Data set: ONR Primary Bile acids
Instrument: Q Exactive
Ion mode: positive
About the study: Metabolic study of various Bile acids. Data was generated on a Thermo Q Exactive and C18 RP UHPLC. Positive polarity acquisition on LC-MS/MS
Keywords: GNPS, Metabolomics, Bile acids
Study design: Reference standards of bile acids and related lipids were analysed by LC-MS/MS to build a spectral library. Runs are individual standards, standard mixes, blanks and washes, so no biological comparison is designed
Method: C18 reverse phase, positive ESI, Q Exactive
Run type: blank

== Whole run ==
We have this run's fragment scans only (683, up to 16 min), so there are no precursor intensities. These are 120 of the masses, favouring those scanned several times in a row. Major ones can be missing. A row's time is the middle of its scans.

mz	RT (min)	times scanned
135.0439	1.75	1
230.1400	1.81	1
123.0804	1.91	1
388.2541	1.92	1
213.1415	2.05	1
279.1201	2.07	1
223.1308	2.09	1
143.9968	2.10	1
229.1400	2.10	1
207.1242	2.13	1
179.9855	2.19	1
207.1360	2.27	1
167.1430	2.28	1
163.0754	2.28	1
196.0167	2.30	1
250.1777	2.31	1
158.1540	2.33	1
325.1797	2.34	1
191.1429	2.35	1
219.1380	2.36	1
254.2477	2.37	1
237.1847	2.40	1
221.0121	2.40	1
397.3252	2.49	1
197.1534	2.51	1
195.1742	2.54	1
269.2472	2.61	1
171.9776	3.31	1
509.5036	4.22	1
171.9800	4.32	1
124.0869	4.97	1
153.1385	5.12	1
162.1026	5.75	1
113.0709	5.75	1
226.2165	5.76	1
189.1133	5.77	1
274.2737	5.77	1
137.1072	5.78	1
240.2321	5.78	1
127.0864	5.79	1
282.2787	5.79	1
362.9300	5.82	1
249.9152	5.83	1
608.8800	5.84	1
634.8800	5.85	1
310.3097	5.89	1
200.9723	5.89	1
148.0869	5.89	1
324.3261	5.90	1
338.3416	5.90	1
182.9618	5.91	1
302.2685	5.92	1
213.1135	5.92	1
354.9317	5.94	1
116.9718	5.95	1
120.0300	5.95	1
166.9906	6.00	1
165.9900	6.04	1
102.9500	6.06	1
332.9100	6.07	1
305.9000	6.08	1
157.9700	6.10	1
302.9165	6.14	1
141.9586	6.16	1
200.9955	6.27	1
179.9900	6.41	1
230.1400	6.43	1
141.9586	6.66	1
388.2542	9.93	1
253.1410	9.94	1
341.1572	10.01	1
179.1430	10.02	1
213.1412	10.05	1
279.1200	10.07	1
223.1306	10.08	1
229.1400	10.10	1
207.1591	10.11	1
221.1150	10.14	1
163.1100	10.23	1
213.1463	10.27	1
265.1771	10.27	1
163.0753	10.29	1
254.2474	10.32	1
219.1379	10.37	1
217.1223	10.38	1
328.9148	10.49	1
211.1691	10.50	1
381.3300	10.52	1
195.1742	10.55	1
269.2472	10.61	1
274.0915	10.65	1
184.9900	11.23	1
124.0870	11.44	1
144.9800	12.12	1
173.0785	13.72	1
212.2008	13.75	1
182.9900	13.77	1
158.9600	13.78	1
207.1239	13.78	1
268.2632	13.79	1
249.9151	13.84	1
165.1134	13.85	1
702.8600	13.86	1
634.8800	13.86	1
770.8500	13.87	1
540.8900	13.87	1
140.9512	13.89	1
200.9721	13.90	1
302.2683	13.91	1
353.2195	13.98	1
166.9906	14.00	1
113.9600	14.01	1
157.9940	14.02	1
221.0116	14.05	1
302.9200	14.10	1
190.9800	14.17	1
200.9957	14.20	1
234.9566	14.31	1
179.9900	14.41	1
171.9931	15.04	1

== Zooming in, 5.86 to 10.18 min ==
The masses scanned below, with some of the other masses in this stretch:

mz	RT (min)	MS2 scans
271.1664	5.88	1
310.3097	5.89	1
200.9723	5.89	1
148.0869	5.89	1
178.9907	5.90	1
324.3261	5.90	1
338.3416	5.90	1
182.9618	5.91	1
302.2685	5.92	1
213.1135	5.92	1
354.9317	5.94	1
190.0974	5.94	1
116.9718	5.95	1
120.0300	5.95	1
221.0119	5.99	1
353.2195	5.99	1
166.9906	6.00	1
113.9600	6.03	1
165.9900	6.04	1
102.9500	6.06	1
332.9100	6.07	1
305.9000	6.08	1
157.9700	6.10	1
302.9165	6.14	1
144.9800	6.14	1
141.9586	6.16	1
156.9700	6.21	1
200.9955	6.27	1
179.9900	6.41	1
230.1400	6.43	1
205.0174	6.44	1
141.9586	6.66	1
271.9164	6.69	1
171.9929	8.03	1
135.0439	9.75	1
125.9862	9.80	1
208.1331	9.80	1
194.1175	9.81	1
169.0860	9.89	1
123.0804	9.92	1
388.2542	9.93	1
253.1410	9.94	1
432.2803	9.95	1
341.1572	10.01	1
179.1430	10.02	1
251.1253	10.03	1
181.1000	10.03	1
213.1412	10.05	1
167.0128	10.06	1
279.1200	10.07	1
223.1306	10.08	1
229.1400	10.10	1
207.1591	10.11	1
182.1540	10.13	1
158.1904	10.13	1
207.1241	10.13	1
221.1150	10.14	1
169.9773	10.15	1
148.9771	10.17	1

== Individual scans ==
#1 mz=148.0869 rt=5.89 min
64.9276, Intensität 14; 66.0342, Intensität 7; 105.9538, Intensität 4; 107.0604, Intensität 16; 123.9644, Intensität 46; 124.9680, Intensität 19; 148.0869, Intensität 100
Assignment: Tentative composition C8H10N3+. Possibly formed in the source.

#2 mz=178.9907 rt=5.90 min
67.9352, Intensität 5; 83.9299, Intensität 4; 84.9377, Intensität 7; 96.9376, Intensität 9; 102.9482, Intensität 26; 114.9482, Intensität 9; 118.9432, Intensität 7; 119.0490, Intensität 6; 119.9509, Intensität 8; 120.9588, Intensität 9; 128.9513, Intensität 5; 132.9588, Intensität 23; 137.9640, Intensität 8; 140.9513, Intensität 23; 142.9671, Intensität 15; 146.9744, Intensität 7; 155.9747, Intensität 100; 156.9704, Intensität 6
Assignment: Reads as inorganic or metal-containing ion.

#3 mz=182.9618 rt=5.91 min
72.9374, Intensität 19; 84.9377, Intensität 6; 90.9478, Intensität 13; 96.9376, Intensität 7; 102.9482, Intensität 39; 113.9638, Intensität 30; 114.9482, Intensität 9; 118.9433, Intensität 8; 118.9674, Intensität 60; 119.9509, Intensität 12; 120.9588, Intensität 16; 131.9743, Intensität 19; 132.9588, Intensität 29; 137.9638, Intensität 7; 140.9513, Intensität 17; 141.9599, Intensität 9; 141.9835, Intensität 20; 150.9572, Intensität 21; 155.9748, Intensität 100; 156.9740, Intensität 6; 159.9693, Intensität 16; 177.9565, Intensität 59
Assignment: Reads as inorganic or metal-containing ion.

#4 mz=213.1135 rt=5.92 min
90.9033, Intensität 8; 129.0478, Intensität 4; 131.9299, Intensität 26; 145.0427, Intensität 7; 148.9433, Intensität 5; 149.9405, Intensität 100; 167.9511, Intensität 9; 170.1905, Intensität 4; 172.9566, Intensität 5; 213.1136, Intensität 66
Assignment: Reads as inorganic or metal-containing ion.

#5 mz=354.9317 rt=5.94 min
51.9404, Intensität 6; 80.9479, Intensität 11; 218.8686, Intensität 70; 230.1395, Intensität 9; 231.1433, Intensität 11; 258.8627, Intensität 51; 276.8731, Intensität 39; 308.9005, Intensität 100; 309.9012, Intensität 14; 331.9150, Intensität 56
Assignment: Reads as inorganic or metal-containing ion.

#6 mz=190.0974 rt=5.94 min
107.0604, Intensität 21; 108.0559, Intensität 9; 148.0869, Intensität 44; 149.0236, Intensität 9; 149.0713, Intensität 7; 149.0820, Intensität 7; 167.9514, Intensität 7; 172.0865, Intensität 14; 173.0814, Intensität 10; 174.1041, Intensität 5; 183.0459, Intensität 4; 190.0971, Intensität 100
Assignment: Precursor loses H2O to 172.0865, C2H2O to 148.0869. Ion C10H12N3O+, likely [M+H]+ of C10H11N3O; structure open.
Possible structures for C10H11N3O [M+H]+ (probability):
  Cc1cc(C)n2c(=O)cc(C)nc2n1 (in silico) 0.10
  not listed 0.90

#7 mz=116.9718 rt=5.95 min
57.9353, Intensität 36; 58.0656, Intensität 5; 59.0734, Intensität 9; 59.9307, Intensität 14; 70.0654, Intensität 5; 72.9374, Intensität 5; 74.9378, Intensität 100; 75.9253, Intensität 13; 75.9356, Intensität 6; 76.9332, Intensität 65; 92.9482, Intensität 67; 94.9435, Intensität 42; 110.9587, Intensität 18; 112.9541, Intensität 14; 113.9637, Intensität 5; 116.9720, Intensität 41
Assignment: Reads as inorganic or metal-containing ion.

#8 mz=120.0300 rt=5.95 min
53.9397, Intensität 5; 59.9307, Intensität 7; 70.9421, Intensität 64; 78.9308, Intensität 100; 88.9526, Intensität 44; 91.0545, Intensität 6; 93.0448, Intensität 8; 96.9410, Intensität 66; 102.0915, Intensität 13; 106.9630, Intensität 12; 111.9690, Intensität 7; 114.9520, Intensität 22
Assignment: Reads as inorganic or metal-containing ion.

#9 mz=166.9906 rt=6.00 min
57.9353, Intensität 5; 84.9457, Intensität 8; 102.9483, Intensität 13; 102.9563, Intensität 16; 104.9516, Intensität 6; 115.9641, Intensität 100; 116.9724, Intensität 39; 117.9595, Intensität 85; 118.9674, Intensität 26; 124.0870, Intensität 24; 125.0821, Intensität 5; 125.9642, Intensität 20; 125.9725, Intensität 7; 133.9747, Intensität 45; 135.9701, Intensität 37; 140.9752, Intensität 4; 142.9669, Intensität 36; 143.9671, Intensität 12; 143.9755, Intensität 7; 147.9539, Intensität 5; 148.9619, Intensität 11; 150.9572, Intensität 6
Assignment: Reads as inorganic or metal-containing ion.

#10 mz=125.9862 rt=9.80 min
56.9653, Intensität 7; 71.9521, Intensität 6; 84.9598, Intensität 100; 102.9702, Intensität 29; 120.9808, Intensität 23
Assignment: Reads as calcium adduct ion (CaC3H4NO2+).

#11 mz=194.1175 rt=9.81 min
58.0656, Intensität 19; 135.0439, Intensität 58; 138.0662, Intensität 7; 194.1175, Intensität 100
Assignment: Precursor loses C3H9N to 135.0439. Tentatively (4-carboxyphenyl)methyl-trimethylazanium, C[N+](C)(C)Cc1ccc(C(=O)O)cc1 or a related isomer (C11H16NO2, [M]+).
Possible structures for C11H16NO2 [M]+ (probability):
  (4-carboxyphenyl)methyl-trimethylazanium, C[N+](C)(C)Cc1ccc(C(=O)O)cc1 0.35
  (3-carboxyphenyl)methyl-trimethylazanium, C[N+](C)(C)Cc1cccc(C(=O)O)c1 0.06
  not listed 0.59

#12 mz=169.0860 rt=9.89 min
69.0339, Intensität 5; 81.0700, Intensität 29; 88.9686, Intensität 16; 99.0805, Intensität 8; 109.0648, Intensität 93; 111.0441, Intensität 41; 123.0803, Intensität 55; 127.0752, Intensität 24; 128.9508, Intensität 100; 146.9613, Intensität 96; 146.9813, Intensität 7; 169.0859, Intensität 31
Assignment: Precursor loses C2H2O to 127.0752, CH2O2 to 123.0803, C2H4O2 to 109.0648. Composition C9H13O3+; not identified further.
Possible structures for C9H12O3 [M+H]+ (probability):
  3-methyl-2-(3-oxobutyl)-2H-furan-5-one, CC(=O)CCC1OC(=O)C=C1C 0.08
  CC(=O)CCC1=C(C)COC1=O (in silico) 0.04
  3,5-dimethyl-5-(2-oxopropyl)furan-2-one, CC(=O)CC1(C)C=C(C)C(=O)O1 0.03
  not listed 0.85

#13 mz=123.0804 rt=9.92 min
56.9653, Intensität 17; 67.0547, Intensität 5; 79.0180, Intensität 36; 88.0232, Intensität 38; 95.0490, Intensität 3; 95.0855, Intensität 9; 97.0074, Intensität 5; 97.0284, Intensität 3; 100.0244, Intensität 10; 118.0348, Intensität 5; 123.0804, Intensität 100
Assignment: Precursor loses CO to 95.0855. Ion C8H11O+, likely [M+H]+ of C8H10O; structure open.

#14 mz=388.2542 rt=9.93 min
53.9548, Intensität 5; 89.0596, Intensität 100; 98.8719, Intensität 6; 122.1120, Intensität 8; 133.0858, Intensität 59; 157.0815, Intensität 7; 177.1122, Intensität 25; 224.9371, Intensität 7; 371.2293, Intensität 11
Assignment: Likely Octaethylene glycol, OCCOCCOCCOCCOCCOCCOCCOCCO (C16H34O9, [M+NH4]+).
Possible structures for C16H34O9 [M+NH4]+ (probability):
  Octaethylene glycol, OCCOCCOCCOCCOCCOCCOCCOCCO 0.89
  not listed 0.11

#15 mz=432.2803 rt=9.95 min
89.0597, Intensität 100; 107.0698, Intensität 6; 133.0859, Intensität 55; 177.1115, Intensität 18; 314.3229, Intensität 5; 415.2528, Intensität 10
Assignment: [M+NH4]+ of C18H38O10; best candidate, uncertain: Nonaethylene glycol, OCCOCCOCCOCCOCCOCCOCCOCCOCCO.
Possible structures for C18H38O10 [M+NH4]+ (probability):
  Nonaethylene glycol, OCCOCCOCCOCCOCCOCCOCCOCCOCCO 0.65
  not listed 0.35

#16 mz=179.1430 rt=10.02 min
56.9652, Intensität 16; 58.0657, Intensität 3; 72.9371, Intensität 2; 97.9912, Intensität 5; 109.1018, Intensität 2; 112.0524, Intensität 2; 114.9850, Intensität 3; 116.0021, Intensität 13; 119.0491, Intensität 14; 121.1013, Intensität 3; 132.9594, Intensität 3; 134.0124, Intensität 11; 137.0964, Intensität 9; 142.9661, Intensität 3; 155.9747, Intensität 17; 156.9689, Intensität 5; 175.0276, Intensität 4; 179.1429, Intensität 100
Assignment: Precursor loses C3H6 to 137.0964. Tentative composition C12H19O+. This spectrum alone may not be enough to confirm it.

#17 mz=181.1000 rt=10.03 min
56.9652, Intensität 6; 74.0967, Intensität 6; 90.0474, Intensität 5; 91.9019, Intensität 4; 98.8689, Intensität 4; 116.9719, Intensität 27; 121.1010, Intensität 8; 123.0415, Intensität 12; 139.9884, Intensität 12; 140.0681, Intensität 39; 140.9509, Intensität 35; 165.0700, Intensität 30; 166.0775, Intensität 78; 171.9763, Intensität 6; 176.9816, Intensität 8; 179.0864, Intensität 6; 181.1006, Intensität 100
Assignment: No formula scored well. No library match.

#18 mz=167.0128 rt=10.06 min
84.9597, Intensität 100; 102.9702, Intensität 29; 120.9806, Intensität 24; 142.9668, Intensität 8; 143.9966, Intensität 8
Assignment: Reads as inorganic or metal-containing ion.

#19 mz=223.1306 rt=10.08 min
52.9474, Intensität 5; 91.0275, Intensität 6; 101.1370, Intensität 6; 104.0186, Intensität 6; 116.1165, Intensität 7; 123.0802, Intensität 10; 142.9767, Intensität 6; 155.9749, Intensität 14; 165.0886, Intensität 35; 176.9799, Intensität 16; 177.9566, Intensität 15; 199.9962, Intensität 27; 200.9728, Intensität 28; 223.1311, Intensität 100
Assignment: Tentative composition C11H20NaO3+.

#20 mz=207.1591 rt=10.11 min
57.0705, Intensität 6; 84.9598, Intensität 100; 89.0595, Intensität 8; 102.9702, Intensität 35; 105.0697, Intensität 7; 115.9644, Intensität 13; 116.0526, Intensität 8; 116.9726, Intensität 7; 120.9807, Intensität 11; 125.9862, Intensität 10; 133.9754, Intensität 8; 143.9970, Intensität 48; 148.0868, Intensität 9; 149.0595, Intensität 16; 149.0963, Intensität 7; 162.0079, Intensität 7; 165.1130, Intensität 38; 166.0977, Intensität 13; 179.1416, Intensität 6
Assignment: Precursor loses C3H6 to 165.1130. Tentative composition C10H23O4+. This spectrum alone may not be enough to confirm it. Much of the strong signal is not assigned to this ion.

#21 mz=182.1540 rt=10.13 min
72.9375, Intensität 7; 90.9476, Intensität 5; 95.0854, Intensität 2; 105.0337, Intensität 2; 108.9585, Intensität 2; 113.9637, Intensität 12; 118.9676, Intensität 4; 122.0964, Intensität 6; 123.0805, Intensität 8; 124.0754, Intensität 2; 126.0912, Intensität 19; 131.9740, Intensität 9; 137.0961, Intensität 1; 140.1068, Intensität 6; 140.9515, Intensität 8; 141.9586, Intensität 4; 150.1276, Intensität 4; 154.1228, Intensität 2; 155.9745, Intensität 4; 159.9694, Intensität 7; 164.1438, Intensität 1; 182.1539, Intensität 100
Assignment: Precursor loses CH4O to 150.1276, C3H6 to 140.1068, C4H8 to 126.0912, C3H9N to 123.0805. Ion C11H20NO+, likely [M+H]+ of C11H19NO; structure open.

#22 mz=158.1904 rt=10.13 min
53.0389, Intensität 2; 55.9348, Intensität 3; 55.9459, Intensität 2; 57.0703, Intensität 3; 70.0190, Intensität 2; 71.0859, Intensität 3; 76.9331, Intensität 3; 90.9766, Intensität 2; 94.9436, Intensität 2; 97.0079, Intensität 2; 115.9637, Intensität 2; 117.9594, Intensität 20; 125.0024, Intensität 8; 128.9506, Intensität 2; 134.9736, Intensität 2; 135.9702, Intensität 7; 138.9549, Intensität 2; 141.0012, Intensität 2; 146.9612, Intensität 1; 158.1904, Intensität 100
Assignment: Tentative composition C10H24N+.

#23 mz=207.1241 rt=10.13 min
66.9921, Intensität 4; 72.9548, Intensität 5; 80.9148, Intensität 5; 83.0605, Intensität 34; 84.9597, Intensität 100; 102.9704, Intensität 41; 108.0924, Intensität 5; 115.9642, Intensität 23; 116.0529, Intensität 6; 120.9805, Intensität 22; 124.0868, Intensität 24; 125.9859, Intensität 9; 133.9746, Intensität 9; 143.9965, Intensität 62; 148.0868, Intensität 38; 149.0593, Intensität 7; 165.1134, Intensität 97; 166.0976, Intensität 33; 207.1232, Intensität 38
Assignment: Precursor loses C2H2O to 165.1134. Composition C10H15N4O+; not identified further. A better scan would help confirm this.

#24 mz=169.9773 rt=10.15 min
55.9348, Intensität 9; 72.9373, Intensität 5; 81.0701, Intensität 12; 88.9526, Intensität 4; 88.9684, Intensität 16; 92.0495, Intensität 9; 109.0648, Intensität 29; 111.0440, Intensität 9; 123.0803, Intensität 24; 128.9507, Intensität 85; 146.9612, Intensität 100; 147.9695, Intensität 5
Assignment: Reads as inorganic or metal-containing ion.

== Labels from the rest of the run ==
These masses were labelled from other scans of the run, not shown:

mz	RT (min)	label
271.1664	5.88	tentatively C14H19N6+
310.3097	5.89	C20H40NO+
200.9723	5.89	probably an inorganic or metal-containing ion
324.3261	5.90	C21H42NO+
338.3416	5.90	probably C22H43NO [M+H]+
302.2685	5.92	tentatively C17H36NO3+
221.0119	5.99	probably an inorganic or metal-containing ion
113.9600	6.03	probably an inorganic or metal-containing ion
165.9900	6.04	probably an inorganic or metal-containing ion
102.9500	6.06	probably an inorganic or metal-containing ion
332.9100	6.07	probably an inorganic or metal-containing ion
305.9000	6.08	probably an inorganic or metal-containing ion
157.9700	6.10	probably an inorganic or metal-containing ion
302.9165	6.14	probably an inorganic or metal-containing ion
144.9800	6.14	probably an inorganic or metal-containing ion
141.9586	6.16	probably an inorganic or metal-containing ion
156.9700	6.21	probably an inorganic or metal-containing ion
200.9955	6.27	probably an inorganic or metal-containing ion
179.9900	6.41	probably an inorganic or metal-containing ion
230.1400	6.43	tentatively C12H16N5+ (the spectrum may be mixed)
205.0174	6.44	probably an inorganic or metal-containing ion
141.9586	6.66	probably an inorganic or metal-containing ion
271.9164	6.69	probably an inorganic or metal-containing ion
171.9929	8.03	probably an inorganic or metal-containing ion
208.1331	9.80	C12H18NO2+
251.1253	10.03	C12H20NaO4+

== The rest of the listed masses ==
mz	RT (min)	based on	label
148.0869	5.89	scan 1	tentatively C8H10N3+
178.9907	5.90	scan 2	probably an inorganic or metal-containing ion
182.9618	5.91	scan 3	probably an inorganic or metal-containing ion
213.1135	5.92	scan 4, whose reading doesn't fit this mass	not assigned
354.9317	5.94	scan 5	probably an inorganic or metal-containing ion
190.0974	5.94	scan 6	probably C10H11N3O [M+H]+
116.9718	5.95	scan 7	probably an inorganic or metal-containing ion
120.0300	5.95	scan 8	probably an inorganic or metal-containing ion
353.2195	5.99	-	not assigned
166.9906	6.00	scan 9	probably an inorganic or metal-containing ion
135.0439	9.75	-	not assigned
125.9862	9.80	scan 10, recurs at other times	probably a calcium adduct ion (perhaps background, or a peak's tail)
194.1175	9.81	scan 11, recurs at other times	tentatively (4-carboxyphenyl)methyl-trimethylazanium or an isomer, C11H16NO2 [M]+, usually a lab contaminant (perhaps background, or a peak's tail)
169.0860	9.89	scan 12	C9H13O3+
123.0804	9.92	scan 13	probably C8H10O [M+H]+
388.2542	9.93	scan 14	likely Octaethylene glycol, C16H34O9 [M+NH4]+, usually a lab contaminant
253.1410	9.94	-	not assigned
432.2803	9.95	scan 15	tentatively Nonaethylene glycol, C18H38O10 [M+NH4]+, usually a lab contaminant
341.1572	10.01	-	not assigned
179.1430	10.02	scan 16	tentatively C12H19O+
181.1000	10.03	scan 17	not assigned
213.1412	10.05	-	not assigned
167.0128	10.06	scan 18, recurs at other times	probably an inorganic or metal-containing ion (perhaps background, or a peak's tail)
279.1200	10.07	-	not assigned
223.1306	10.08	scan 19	tentatively C11H20NaO3+
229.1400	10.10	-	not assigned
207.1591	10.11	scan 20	tentatively C10H23O4+ (the spectrum may be mixed)
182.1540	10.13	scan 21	probably C11H19NO [M+H]+
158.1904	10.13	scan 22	tentatively C10H24N+
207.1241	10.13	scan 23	probably C10H15N4O+
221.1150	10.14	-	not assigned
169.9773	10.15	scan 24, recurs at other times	probably an inorganic or metal-containing ion (perhaps background, or a peak's tail)
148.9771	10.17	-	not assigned